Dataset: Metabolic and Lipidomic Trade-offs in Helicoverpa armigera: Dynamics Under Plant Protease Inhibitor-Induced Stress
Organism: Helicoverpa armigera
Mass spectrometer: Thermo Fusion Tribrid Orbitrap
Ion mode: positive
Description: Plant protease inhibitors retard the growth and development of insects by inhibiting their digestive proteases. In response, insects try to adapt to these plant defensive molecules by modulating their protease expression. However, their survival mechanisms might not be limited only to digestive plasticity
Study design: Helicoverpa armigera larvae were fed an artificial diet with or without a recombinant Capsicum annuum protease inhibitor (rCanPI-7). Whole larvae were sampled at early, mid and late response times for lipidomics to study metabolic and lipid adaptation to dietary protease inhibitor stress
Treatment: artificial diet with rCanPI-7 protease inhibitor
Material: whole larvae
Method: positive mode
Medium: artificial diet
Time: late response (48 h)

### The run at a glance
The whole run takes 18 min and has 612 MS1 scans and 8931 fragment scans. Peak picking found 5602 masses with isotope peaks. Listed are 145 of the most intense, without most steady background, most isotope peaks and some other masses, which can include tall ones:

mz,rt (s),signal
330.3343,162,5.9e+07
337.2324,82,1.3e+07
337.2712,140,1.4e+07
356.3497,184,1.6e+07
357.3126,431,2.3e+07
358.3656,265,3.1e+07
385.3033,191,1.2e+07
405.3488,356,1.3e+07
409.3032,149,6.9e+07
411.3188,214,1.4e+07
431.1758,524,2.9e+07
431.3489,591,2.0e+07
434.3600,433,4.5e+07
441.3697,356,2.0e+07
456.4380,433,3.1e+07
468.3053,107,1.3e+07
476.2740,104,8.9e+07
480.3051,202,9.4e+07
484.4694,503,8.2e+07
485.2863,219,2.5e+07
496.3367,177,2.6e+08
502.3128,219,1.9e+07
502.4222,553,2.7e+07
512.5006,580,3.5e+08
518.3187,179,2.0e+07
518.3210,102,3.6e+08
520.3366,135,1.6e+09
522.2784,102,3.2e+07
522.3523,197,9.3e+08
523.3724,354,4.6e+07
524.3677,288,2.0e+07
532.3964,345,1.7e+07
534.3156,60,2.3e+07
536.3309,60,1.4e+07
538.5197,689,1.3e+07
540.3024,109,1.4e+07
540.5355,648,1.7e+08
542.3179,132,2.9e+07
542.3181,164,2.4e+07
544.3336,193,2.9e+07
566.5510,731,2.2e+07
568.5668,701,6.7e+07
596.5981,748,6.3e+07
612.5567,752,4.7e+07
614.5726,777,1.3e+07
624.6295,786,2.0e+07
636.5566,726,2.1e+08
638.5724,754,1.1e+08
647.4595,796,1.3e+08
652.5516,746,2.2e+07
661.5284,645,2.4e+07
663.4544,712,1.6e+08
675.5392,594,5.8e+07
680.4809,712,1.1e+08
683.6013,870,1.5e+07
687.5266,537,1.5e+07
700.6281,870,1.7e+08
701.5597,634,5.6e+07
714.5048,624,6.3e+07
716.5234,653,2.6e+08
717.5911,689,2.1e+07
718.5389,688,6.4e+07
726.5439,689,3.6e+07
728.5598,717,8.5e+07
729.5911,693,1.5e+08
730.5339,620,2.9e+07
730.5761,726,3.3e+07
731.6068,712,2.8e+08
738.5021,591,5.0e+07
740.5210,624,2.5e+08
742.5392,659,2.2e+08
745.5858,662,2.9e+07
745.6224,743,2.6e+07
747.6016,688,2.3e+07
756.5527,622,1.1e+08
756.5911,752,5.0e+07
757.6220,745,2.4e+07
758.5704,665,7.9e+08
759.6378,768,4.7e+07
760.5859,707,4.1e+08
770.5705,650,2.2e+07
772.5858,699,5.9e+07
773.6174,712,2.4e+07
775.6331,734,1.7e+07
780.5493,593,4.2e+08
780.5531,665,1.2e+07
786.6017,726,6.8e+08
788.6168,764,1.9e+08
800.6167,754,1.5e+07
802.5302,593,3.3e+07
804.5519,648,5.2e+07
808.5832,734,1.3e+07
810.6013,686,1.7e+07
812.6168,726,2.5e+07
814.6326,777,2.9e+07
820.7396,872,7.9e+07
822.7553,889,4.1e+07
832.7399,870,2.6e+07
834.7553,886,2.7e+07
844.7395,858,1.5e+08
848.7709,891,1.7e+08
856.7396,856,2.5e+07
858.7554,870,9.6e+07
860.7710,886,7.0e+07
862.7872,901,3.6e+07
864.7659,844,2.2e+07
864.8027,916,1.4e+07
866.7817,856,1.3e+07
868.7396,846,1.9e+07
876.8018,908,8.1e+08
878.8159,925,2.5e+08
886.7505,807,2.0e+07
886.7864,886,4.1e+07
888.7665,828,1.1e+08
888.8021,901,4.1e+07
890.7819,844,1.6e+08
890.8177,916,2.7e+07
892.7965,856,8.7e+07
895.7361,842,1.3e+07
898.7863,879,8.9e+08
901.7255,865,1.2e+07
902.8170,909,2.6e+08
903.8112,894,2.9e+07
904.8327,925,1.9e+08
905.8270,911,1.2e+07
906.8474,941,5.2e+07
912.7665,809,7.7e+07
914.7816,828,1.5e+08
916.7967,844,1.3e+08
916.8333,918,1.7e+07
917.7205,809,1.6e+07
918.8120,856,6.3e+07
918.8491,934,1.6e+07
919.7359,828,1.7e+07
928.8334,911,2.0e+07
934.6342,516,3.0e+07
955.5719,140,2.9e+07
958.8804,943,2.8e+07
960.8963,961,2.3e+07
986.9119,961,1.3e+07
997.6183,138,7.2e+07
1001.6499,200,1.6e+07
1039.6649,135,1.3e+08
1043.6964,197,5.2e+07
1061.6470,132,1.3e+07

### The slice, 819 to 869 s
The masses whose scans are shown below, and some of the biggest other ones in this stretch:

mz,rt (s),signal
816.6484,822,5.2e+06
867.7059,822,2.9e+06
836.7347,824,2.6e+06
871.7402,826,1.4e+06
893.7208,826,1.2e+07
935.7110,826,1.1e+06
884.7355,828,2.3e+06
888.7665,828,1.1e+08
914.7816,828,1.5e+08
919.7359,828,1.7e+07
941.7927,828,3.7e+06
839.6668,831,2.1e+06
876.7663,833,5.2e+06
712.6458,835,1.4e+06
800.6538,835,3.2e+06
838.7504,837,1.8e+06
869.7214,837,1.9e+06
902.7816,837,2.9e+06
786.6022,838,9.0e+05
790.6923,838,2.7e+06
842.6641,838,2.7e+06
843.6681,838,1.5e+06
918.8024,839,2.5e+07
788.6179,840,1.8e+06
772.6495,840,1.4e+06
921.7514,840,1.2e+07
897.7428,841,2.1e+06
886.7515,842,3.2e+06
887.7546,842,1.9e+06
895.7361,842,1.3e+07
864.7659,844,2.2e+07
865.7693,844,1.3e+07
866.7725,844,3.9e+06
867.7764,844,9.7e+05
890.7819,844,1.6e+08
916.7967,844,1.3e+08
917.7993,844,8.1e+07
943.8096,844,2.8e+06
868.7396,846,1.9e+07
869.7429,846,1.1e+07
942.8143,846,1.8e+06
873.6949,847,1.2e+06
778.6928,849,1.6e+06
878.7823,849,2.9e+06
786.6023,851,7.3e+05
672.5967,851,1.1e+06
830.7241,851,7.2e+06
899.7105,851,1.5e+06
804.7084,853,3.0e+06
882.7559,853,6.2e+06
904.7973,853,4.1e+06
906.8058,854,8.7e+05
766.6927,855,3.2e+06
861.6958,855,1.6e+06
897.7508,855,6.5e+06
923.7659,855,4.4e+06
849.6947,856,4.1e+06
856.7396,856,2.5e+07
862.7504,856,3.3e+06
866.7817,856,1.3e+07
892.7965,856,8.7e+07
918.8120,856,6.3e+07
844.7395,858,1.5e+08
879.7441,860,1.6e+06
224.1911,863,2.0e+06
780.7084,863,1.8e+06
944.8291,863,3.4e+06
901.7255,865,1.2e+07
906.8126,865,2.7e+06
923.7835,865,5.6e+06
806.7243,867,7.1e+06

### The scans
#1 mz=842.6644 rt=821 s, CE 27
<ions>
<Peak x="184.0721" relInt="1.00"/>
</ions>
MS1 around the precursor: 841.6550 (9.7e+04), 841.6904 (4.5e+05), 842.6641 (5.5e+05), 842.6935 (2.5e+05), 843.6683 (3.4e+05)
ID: PC 40:2, C48H92NO8P, [M+H]+; phosphatidylcholine by its class-specific fragments. Sum composition; the individual chains are not resolved.
Peaks:
184.0721: C5H15NO4P+

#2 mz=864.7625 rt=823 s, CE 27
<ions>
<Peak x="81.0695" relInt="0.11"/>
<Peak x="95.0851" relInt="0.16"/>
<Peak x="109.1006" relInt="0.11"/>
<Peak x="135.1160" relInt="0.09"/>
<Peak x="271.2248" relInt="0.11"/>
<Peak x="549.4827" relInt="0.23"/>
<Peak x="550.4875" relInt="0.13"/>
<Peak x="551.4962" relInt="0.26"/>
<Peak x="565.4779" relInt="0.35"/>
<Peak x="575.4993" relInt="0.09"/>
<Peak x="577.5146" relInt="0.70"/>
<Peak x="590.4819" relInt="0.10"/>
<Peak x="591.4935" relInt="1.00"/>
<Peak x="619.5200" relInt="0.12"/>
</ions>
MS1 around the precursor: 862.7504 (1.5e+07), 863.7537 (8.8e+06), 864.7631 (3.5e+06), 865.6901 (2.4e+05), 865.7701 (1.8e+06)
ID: Best ion formula, uncertain: C53H102NO7+.
Peaks:
81.0695: C6H9+
95.0851: C7H11+
109.1006: C8H13+
135.1160: C10H15+
271.2248: C16H31O3+
549.4827: C35H65O4+
551.4962: C35H67O4+
565.4779: C35H65O5+
575.4993: C37H67O4+
577.5146: C37H69O4+
591.4935: C37H67O5+
619.5200: C39H71O5+

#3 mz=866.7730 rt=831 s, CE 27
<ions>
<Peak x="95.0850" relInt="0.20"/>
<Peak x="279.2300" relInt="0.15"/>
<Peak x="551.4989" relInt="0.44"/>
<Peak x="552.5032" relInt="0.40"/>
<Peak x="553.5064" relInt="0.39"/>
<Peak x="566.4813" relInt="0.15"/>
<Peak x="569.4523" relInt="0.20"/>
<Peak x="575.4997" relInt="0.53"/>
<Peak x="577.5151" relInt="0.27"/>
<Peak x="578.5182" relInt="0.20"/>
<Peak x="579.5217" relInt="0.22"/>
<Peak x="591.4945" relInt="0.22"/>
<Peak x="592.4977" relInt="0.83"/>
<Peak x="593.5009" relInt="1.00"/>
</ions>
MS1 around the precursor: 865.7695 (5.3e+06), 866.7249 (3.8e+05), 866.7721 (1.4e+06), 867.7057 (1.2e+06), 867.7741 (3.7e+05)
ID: Best ion formula, uncertain: C53H102NO7+. Likely class: Glycerolipids. The selected precursor is its M+2 isotope peak.

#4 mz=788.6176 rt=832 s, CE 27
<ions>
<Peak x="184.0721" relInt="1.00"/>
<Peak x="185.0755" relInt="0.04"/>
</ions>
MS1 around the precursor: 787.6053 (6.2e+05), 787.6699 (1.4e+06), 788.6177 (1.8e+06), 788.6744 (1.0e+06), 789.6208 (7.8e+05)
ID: Level 3: PC 36:1 | C44H86NO8P | [M+H]+.
Peaks:
184.0721: C5H15NO4P+

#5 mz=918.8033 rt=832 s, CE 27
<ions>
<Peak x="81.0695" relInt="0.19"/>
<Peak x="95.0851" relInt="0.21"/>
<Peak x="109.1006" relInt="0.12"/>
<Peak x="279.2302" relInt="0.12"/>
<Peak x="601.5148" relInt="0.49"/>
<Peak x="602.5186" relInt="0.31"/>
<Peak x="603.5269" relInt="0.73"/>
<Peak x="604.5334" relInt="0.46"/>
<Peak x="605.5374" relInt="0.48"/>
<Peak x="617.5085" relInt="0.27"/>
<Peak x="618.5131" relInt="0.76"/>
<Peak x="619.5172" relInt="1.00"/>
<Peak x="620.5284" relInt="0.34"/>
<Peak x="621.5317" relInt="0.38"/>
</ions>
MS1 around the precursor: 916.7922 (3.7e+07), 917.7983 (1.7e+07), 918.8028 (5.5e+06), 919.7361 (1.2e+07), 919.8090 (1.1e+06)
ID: Best ion formula, uncertain: C57H106NO7+. The selected precursor is its M+2 isotope peak.

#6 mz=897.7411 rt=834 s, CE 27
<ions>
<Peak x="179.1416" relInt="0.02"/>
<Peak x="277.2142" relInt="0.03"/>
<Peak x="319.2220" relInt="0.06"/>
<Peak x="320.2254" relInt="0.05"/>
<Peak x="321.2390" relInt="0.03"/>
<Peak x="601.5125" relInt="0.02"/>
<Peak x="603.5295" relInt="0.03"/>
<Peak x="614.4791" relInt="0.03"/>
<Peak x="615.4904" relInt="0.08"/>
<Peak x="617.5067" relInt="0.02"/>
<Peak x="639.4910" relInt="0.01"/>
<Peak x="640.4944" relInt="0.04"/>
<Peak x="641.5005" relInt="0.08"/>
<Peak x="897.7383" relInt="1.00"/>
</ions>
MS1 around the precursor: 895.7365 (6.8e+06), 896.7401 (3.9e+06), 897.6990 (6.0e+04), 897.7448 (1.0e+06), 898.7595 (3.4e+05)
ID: Best ion formula, uncertain: C55H100NaO7+. The selected precursor is its M+2 isotope peak.

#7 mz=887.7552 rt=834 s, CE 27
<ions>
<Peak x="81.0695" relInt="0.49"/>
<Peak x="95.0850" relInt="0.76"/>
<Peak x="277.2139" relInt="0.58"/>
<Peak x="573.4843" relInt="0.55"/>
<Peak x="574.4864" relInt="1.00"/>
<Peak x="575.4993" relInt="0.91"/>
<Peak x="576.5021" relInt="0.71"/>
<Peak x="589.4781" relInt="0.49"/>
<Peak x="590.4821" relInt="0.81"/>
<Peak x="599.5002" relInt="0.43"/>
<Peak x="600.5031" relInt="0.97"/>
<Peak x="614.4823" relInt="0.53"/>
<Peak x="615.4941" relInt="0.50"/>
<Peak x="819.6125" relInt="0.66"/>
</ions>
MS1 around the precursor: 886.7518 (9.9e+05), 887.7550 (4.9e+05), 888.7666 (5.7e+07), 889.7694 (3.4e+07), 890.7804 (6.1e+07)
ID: Ion formula C55H100NO7+; adduct and structure open. Likely class: Glycerolipids. The selected precursor is its M+1 isotope peak.

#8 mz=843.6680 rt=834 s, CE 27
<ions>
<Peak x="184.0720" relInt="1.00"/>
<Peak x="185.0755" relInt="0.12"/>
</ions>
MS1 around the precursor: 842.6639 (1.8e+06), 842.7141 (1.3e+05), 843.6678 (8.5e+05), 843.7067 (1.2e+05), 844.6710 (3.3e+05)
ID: [M+H]+ of PC 40:2, C48H92NO8P. The selected precursor is its M+1 isotope peak.

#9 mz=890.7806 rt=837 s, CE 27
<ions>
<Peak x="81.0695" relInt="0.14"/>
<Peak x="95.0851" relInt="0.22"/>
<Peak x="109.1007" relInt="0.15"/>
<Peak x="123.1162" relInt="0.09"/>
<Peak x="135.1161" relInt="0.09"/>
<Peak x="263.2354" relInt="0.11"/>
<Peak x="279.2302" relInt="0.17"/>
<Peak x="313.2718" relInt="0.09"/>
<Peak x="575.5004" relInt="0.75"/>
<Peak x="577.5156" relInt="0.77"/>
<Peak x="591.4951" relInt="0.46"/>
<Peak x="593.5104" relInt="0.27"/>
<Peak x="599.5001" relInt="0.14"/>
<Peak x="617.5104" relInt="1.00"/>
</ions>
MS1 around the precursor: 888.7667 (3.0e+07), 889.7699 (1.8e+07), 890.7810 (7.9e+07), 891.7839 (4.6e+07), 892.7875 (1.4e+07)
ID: Best ion formula, uncertain: C55H104NO7+.
Peaks:
81.0695: C6H9+
95.0851: C7H11+
109.1007: C8H13+
123.1162: C9H15+
135.1161: C10H15+
263.2354: C18H31O+
279.2302: C18H31O2+
313.2718: C19H37O3+
575.5004: C37H67O4+
577.5156: C37H69O4+
591.4951: C37H67O5+
593.5104: C37H69O5+
617.5104: C39H69O5+

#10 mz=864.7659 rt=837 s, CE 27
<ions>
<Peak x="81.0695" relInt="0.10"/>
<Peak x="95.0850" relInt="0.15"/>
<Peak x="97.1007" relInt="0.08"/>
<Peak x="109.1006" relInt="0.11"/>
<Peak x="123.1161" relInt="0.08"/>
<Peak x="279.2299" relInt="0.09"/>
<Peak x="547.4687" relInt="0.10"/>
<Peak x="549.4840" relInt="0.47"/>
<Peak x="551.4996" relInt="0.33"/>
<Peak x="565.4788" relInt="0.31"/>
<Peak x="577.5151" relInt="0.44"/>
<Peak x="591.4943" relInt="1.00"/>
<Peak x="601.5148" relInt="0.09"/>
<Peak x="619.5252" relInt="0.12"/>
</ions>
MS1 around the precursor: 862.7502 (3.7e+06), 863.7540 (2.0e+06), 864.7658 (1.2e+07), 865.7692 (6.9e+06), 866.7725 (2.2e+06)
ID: Best ion formula, uncertain: C53H102NO7+.
Peaks:
81.0695: C6H9+
95.0850: C7H11+
97.1007: C7H13+
109.1006: C8H13+
123.1161: C9H15+
279.2299: C18H31O2+
547.4687: C35H63O4+
549.4840: C35H65O4+
551.4996: C35H67O4+
565.4788: C35H65O5+
577.5151: C37H69O4+
591.4943: C37H67O5+
619.5252: C39H71O5+

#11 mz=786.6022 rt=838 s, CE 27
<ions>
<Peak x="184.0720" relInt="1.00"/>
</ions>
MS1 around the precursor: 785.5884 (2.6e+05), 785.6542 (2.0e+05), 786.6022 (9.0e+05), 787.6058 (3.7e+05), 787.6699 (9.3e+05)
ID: Ion formula C44H85NO8P+; adduct and structure open.
Peaks:
184.0720: C5H15NO4P+

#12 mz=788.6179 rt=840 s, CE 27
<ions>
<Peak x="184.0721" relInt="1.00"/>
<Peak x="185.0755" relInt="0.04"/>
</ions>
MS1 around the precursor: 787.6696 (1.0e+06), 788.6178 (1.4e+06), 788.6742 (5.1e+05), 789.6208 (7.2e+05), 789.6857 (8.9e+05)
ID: Fragments are those of a phosphatidylcholine. Mass fits PC 36:1, C44H86NO8P, as [M+H]+.
Peaks:
184.0721: C5H15NO4P+

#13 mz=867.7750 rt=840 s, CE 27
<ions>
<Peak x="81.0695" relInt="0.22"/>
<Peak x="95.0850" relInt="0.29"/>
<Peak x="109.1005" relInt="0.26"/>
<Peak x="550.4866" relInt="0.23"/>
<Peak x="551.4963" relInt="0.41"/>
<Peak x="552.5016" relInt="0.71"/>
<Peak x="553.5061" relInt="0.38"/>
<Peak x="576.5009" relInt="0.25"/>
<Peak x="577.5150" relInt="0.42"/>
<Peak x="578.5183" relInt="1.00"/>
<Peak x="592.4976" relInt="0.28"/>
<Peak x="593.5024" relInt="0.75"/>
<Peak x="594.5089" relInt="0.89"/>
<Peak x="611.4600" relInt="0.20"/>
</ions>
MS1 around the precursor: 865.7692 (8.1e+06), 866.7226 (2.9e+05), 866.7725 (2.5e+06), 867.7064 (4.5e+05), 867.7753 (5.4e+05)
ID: Ion formula C52H103N2O7+; adduct and structure open. Another ion of the same compound would help confirm this.
Peaks:
81.0695: C6H9+
95.0850: C7H11+
109.1005: C8H13+
551.4963: C35H67O4+
593.5024: C32H69N2O7+
594.5089: C36H68NO5+

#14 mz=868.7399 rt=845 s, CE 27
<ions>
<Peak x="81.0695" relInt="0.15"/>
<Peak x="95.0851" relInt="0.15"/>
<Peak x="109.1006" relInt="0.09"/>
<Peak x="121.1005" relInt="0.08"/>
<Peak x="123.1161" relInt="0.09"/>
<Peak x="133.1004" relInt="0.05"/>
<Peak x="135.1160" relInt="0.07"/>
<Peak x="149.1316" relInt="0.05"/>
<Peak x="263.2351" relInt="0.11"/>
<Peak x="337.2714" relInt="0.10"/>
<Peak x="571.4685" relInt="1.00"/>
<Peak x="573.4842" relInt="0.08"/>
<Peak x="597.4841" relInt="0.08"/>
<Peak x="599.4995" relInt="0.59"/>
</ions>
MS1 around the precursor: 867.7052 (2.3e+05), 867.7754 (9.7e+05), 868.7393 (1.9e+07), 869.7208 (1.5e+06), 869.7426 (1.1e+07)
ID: Level 3: TG 52:6 | C55H94O6 | [M+NH4]+.
Peaks:
81.0695: C6H9+
95.0851: C7H11+
109.1006: C8H13+
121.1005: C9H13+
123.1161: C9H15+
133.1004: C10H13+
135.1160: C10H15+
149.1316: C11H17+
263.2351: C18H31O+
337.2714: C21H37O3+
571.4685: C37H63O4+
573.4842: C37H65O4+
597.4841: C39H65O4+
599.4995: C39H67O4+

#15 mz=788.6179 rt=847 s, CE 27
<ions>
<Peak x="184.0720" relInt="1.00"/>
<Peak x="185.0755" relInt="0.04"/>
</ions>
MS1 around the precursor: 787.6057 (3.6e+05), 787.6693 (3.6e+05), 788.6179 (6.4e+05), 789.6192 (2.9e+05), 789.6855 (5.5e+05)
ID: Likely formula C44H86NO8P ([M+H]+, ion C44H87NO8P+). Likely class: Glycerophospholipids.
Peaks:
184.0720: C5H15NO4P+

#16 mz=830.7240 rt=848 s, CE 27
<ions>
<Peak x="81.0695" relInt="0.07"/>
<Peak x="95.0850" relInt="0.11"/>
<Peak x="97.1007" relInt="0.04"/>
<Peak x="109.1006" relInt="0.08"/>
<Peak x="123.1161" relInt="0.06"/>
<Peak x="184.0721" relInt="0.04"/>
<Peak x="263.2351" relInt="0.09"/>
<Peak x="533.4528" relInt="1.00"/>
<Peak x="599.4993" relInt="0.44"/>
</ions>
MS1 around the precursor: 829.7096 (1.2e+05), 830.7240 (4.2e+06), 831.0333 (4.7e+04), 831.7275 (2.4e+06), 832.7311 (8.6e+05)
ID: [M+NH4]+ of TG 49:4, C52H92O6 (rule-based lipid annotation).
Peaks:
81.0695: C6H9+
95.0850: C7H11+
97.1007: C7H13+
109.1006: C8H13+
123.1161: C9H15+
263.2351: C18H31O+
533.4528: C34H61O4+
599.4993: C39H67O4+

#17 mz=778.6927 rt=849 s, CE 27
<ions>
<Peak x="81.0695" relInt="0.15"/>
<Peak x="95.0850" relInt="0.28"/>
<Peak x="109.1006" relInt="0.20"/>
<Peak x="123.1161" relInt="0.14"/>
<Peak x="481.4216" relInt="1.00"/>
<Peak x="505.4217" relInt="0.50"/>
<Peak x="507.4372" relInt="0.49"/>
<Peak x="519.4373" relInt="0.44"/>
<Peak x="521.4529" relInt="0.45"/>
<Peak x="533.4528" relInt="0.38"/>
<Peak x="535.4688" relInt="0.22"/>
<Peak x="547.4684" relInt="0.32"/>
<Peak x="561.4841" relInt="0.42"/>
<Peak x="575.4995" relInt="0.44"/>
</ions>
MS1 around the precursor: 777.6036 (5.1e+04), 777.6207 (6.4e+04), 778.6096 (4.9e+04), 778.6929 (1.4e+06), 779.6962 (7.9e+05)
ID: Level 3: TG 45:2 | C48H88O6 | [M+NH4]+. Only the total of carbons and double bonds is known.
Peaks:
81.0695: C6H9+
95.0850: C7H11+
109.1006: C8H13+
123.1161: C9H15+
481.4216: C30H57O4+
505.4217: C32H57O4+
507.4372: C32H59O4+
519.4373: C33H59O4+
521.4529: C33H61O4+
533.4528: C34H61O4+
535.4688: C34H63O4+
547.4684: C35H63O4+
561.4841: C36H65O4+
575.4995: C37H67O4+

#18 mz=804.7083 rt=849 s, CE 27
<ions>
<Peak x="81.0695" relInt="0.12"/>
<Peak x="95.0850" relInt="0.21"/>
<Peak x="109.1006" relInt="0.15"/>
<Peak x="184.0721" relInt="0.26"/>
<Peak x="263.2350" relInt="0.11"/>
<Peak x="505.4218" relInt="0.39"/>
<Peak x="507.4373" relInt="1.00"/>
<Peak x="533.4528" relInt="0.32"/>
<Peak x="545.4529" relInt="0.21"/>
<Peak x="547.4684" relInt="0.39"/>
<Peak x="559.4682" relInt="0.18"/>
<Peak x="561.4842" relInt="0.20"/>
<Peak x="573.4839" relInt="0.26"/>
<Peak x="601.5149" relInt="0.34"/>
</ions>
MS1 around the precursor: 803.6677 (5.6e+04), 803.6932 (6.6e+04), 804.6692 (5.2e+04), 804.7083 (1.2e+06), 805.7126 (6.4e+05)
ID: [M+NH4]+ of TG 47:3, C50H90O6 (rule-based lipid annotation). Sum composition; the individual chains are not resolved.
Peaks:
81.0695: C6H9+
95.0850: C7H11+
109.1006: C8H13+
263.2350: C18H31O+
505.4218: C32H57O4+
507.4373: C32H59O4+
533.4528: C34H61O4+
545.4529: C35H61O4+
547.4684: C35H63O4+
559.4682: C36H63O4+
561.4842: C36H65O4+
573.4839: C37H65O4+
601.5149: C39H69O4+

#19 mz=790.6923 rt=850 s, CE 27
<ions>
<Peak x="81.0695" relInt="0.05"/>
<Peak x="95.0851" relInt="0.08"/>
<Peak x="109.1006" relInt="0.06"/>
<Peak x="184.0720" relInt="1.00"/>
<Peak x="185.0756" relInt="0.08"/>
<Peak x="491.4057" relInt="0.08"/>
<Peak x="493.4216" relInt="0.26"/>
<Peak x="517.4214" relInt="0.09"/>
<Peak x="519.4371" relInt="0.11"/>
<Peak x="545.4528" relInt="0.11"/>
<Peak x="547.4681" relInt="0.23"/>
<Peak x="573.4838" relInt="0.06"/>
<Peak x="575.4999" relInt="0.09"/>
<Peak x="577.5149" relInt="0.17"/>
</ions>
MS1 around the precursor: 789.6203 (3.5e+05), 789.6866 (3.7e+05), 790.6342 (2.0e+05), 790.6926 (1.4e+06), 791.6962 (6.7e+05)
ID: Level 3: TG 46:3 | C49H88O6 | [M+NH4]+.
Peaks:
81.0695: C6H9+
95.0851: C7H11+
109.1006: C8H13+
491.4057: C31H55O4+
493.4216: C31H57O4+
517.4214: C33H57O4+
519.4371: C33H59O4+
545.4528: C35H61O4+
547.4681: C35H63O4+
573.4838: C37H65O4+
575.4999: C37H67O4+
577.5149: C37H69O4+

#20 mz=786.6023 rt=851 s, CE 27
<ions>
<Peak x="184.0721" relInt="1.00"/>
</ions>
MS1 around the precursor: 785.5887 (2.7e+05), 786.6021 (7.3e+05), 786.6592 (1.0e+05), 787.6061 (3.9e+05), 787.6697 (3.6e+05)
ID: Ion formula C44H85NO8P+; adduct and structure open. Likely class: Glycerophospholipids.
Peaks:
184.0721: C5H15NO4P+

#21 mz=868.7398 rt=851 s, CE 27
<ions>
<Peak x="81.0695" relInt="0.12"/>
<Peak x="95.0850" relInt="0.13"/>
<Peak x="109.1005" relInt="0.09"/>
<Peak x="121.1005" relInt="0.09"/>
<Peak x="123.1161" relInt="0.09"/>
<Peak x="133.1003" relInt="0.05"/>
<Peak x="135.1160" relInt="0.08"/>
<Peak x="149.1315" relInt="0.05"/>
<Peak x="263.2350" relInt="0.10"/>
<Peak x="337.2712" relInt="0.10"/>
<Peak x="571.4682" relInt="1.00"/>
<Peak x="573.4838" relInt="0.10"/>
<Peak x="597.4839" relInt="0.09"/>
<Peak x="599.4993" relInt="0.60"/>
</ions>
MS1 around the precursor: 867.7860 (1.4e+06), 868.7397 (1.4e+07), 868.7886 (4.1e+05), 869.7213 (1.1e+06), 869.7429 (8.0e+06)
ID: Lipid: TG 52:6 (C55H94O6, [M+NH4]+).
Peaks:
81.0695: C6H9+
95.0850: C7H11+
109.1005: C8H13+
121.1005: C9H13+
123.1161: C9H15+
133.1003: C10H13+
135.1160: C10H15+
149.1315: C11H17+
263.2350: C18H31O+
337.2712: C21H37O3+
571.4682: C37H63O4+
573.4838: C37H65O4+
597.4839: C39H65O4+
599.4993: C39H67O4+

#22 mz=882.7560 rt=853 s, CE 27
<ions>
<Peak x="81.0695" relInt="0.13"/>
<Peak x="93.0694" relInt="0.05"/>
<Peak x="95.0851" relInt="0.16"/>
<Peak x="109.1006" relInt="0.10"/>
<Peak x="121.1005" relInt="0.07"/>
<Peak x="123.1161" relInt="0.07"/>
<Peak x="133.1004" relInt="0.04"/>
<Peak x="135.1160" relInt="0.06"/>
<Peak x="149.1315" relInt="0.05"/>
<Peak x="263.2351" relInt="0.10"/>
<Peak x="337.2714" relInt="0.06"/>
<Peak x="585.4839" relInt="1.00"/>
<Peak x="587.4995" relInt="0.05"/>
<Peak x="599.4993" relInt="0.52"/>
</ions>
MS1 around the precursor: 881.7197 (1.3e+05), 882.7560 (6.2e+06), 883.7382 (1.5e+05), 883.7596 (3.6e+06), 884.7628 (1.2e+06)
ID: [M+NH4]+ of TG 53:6, C56H96O6 (rule-based lipid annotation). Sum composition; the individual chains are not resolved.
Peaks:
81.0695: C6H9+
93.0694: C7H9+
95.0851: C7H11+
109.1006: C8H13+
121.1005: C9H13+
123.1161: C9H15+
133.1004: C10H13+
135.1160: C10H15+
149.1315: C11H17+
263.2351: C18H31O+
337.2714: C21H37O3+
585.4839: C38H65O4+
587.4995: C38H67O4+
599.4993: C39H67O4+

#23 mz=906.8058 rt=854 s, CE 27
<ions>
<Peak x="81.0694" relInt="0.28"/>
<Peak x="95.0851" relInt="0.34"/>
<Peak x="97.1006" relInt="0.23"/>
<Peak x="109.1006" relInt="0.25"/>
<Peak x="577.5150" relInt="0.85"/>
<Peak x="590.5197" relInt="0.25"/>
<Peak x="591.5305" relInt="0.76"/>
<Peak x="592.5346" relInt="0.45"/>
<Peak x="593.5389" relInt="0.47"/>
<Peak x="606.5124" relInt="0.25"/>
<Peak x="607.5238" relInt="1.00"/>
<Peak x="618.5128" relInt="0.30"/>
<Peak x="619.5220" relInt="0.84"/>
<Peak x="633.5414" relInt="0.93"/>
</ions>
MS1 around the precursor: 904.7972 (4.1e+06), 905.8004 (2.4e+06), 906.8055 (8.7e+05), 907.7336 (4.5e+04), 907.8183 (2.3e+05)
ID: Best ion formula, uncertain: C56H106NO7+. The selected precursor is its M+2 isotope peak.

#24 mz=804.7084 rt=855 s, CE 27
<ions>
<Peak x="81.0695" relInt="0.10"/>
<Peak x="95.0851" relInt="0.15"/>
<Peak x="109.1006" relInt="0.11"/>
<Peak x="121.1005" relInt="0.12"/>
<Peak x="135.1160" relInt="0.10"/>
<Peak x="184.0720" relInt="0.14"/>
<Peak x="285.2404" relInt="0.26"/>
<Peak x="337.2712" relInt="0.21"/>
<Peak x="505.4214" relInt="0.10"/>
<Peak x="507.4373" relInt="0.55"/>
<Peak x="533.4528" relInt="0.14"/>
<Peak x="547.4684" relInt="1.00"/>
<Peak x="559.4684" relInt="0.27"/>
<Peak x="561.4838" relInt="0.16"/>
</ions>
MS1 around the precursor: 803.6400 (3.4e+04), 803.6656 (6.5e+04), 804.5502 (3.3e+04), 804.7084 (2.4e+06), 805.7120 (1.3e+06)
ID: Level 3: TG 47:3 | C50H90O6 | [M+NH4]+.
Peaks:
81.0695: C6H9+
95.0851: C7H11+
109.1006: C8H13+
121.1005: C9H13+
135.1160: C10H15+
285.2404: C17H33O3+
337.2712: C21H37O3+
505.4214: C32H57O4+
507.4373: C32H59O4+
533.4528: C34H61O4+
547.4684: C35H63O4+
559.4684: C36H63O4+
561.4838: C36H65O4+

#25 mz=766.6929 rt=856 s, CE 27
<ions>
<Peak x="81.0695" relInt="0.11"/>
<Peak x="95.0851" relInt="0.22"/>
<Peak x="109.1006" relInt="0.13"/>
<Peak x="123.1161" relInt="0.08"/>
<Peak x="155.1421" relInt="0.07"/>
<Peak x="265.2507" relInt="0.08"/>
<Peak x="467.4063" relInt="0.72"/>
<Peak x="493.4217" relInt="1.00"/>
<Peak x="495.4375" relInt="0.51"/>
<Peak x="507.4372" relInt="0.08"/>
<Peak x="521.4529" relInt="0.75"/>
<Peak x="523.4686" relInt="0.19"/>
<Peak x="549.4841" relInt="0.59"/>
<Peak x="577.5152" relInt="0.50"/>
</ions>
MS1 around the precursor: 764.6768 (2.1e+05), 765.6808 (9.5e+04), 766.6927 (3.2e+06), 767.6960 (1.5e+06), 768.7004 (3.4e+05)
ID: Level 3: TG 44:1 | C47H88O6 | [M+NH4]+.
Peaks:
81.0695: C6H9+
95.0851: C7H11+
109.1006: C8H13+
123.1161: C9H15+
155.1421: C10H19O+
265.2507: C18H33O+
467.4063: C29H55O4+
493.4217: C31H57O4+
495.4375: C31H59O4+
507.4372: C32H59O4+
521.4529: C33H61O4+
523.4686: C33H63O4+
549.4841: C35H65O4+
577.5152: C37H69O4+

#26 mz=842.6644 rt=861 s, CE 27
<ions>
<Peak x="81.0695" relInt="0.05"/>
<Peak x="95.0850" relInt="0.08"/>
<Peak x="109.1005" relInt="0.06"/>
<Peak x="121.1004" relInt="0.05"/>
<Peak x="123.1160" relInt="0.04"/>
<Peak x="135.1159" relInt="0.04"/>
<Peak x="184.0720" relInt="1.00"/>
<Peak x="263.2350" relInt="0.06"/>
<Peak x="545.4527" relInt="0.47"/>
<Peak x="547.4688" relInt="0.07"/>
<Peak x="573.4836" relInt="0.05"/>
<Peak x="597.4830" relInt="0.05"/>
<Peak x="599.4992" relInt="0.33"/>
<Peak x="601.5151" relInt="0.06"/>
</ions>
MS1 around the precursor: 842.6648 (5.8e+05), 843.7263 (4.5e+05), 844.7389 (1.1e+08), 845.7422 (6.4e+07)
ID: [M+H]+ of PC 40:2, C48H92NO8P (rule-based lipid annotation). Only the total of carbons and double bonds is known.
Peaks:
81.0695: C6H9+
95.0850: C7H11+
109.1005: C8H13+
121.1004: C9H13+
123.1160: C9H15+
135.1159: C10H15+
184.0720: C5H15NO4P+
263.2350: C18H31O+
545.4527: C35H61O4+
547.4688: C35H63O4+
573.4836: C37H65O4+
597.4830: C32H70O7P+
601.5151: C39H69O4+

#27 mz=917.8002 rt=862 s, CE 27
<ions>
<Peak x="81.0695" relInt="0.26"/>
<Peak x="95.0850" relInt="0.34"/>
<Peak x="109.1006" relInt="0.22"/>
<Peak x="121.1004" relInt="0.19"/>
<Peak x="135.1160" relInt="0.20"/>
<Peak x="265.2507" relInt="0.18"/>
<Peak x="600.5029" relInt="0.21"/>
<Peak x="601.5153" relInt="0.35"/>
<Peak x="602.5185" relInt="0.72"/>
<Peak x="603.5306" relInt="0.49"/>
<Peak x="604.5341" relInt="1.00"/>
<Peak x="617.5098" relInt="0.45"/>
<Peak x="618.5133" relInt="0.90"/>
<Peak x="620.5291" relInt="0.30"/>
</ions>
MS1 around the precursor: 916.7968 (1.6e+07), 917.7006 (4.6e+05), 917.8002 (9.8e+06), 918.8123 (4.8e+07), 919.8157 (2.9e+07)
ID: Best ion formula, uncertain: C57H106NO7+.

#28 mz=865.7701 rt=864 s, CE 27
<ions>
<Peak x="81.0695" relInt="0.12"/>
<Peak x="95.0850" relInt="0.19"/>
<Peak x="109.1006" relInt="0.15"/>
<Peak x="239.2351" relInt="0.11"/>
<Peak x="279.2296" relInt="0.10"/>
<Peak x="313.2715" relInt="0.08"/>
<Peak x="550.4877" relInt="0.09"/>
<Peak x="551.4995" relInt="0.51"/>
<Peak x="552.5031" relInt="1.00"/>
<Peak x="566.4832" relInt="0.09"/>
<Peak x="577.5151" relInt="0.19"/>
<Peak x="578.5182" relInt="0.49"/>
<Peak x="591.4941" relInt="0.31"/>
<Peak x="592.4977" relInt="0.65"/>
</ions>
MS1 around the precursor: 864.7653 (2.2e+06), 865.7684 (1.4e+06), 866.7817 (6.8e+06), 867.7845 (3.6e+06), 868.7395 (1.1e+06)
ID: Best ion formula, uncertain: C53H102NO7+.

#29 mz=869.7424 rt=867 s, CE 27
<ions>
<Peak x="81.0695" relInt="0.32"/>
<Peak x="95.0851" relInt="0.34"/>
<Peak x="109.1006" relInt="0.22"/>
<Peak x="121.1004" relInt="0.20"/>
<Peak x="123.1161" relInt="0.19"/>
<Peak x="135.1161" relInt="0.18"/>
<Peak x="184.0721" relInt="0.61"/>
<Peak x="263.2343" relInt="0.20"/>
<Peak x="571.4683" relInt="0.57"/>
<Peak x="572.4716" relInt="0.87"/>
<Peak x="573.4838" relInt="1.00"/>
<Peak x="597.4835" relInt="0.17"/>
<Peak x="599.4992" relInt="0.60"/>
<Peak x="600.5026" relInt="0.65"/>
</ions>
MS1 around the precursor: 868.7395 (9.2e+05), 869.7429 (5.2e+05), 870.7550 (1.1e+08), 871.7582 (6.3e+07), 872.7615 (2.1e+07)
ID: Fragments are those of a sphingomyelin. Mass fits SM 46:2;O2, C51H101N2O6P, as [M+H]+.
Peaks:
81.0695: C6H9+
95.0851: C7H11+
109.1006: C8H13+
121.1004: C9H13+
123.1161: C9H15+
135.1161: C10H15+
184.0721: C5H15NO4P+
263.2343: C18H31O+

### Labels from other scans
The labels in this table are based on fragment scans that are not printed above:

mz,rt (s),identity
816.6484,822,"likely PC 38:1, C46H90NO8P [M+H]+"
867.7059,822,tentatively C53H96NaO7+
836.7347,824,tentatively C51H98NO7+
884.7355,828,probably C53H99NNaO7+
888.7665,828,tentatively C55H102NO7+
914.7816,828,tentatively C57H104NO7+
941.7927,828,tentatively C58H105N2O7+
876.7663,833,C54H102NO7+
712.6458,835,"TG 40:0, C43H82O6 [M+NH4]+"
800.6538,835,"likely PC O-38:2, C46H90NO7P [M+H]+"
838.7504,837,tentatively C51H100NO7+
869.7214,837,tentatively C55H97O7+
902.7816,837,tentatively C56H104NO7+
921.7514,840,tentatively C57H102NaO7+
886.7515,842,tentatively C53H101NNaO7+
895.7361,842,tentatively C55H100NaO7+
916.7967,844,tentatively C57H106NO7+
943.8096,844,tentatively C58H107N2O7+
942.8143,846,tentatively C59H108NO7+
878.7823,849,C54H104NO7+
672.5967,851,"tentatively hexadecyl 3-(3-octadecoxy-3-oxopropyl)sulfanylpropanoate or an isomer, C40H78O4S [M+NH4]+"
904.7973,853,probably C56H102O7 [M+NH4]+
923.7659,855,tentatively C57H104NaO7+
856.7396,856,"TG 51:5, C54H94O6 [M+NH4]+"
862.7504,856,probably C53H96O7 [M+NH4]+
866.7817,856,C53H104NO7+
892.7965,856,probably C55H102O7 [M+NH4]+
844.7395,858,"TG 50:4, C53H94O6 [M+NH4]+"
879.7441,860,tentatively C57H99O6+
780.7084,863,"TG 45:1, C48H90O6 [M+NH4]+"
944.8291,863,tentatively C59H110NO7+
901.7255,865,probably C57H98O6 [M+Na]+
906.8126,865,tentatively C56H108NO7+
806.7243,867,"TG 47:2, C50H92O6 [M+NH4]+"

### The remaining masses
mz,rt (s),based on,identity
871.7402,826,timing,probably [M+H]+ of the molecule that gives 888.7665 (tentatively C55H98O7)
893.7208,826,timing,probably [M+Na]+ of the molecule that gives 888.7665 (tentatively C55H98O7)
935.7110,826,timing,probably [M+K]+ of the molecule that gives 914.7816 (tentatively C57H100O7)
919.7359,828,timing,probably [M+Na]+ of the molecule that gives 914.7816 (tentatively C57H100O7)
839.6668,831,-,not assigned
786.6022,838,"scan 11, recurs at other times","C44H85NO8P+ (perhaps background, or a peak's tail)"
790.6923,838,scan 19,"TG 46:3, C49H88O6 [M+NH4]+"
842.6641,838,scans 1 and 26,"PC 40:2, C48H92NO8P [M+H]+"
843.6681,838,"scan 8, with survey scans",probably an isotope peak of 842.6641
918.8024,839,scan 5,perhaps an isotope peak of C57H106NO7+
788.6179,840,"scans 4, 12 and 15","PC 36:1, C44H86NO8P [M+H]+"
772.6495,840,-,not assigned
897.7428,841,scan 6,perhaps an isotope peak of C55H100NaO7+
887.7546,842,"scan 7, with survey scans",probably an isotope peak of 886.7515
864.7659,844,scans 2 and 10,tentatively C53H102NO7+
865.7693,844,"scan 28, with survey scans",probably an isotope peak of 864.7659
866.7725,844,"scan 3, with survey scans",probably an isotope peak of 864.7659
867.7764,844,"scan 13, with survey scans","probably an isotope peak of 864.7659, and not the ion that its scan alone suggests"
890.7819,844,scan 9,tentatively C55H104NO7+
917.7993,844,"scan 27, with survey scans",probably an isotope peak of 916.7967
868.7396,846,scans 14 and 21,"TG 52:6, C55H94O6 [M+NH4]+"
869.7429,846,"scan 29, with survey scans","probably an isotope peak of 868.7396, and not the ion that its scan alone suggests"
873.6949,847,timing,probably [M+Na]+ of the molecule that gives 868.7396 (TG 52:6)
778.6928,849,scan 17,"TG 45:2, C48H88O6 [M+NH4]+"
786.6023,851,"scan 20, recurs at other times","C44H85NO8P+ (perhaps background, or a peak's tail)"
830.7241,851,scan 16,"TG 49:4, C52H92O6 [M+NH4]+"
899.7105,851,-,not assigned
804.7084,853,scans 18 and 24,"TG 47:3, C50H90O6 [M+NH4]+"
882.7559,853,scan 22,"TG 53:6, C56H96O6 [M+NH4]+"
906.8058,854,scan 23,perhaps an isotope peak of C56H106NO7+
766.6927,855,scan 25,"TG 44:1, C47H88O6 [M+NH4]+"
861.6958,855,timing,probably [M+Na]+ of the molecule that gives 856.7396 (TG 51:5)
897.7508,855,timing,probably [M+Na]+ of the molecule that gives 892.7965 (C55H102O7)
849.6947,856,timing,probably [M+Na]+ of the molecule that gives 844.7395 (TG 50:4)
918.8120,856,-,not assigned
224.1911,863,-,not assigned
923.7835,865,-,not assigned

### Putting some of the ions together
- At 828 s, 3 masses probably come from one molecule, C57H100O7: 914.7816 [M+NH4]+, 919.7359 [M+Na]+ and 935.7110 [M+K]+.
- At 828 s, 3 masses probably come from one molecule, C55H98O7: 888.7665 [M+NH4]+, 871.7402 [M+H]+ and 893.7208 [M+Na]+.
- At 846 s, 2 masses probably come from one molecule, TG 52:6 (C55H94O6): 868.7396 [M+NH4]+ and 873.6949 [M+Na]+.
- At 856 s, 2 masses probably come from one molecule, TG 51:5 (C54H94O6): 856.7396 [M+NH4]+ and 861.6958 [M+Na]+.
- At 856 s, 2 masses probably come from one molecule, C55H102O7: 892.7965 [M+NH4]+ and 897.7508 [M+Na]+.
- At 858 s, 2 masses probably come from one molecule, TG 50:4 (C53H94O6): 844.7395 [M+NH4]+ and 849.6947 [M+Na]+.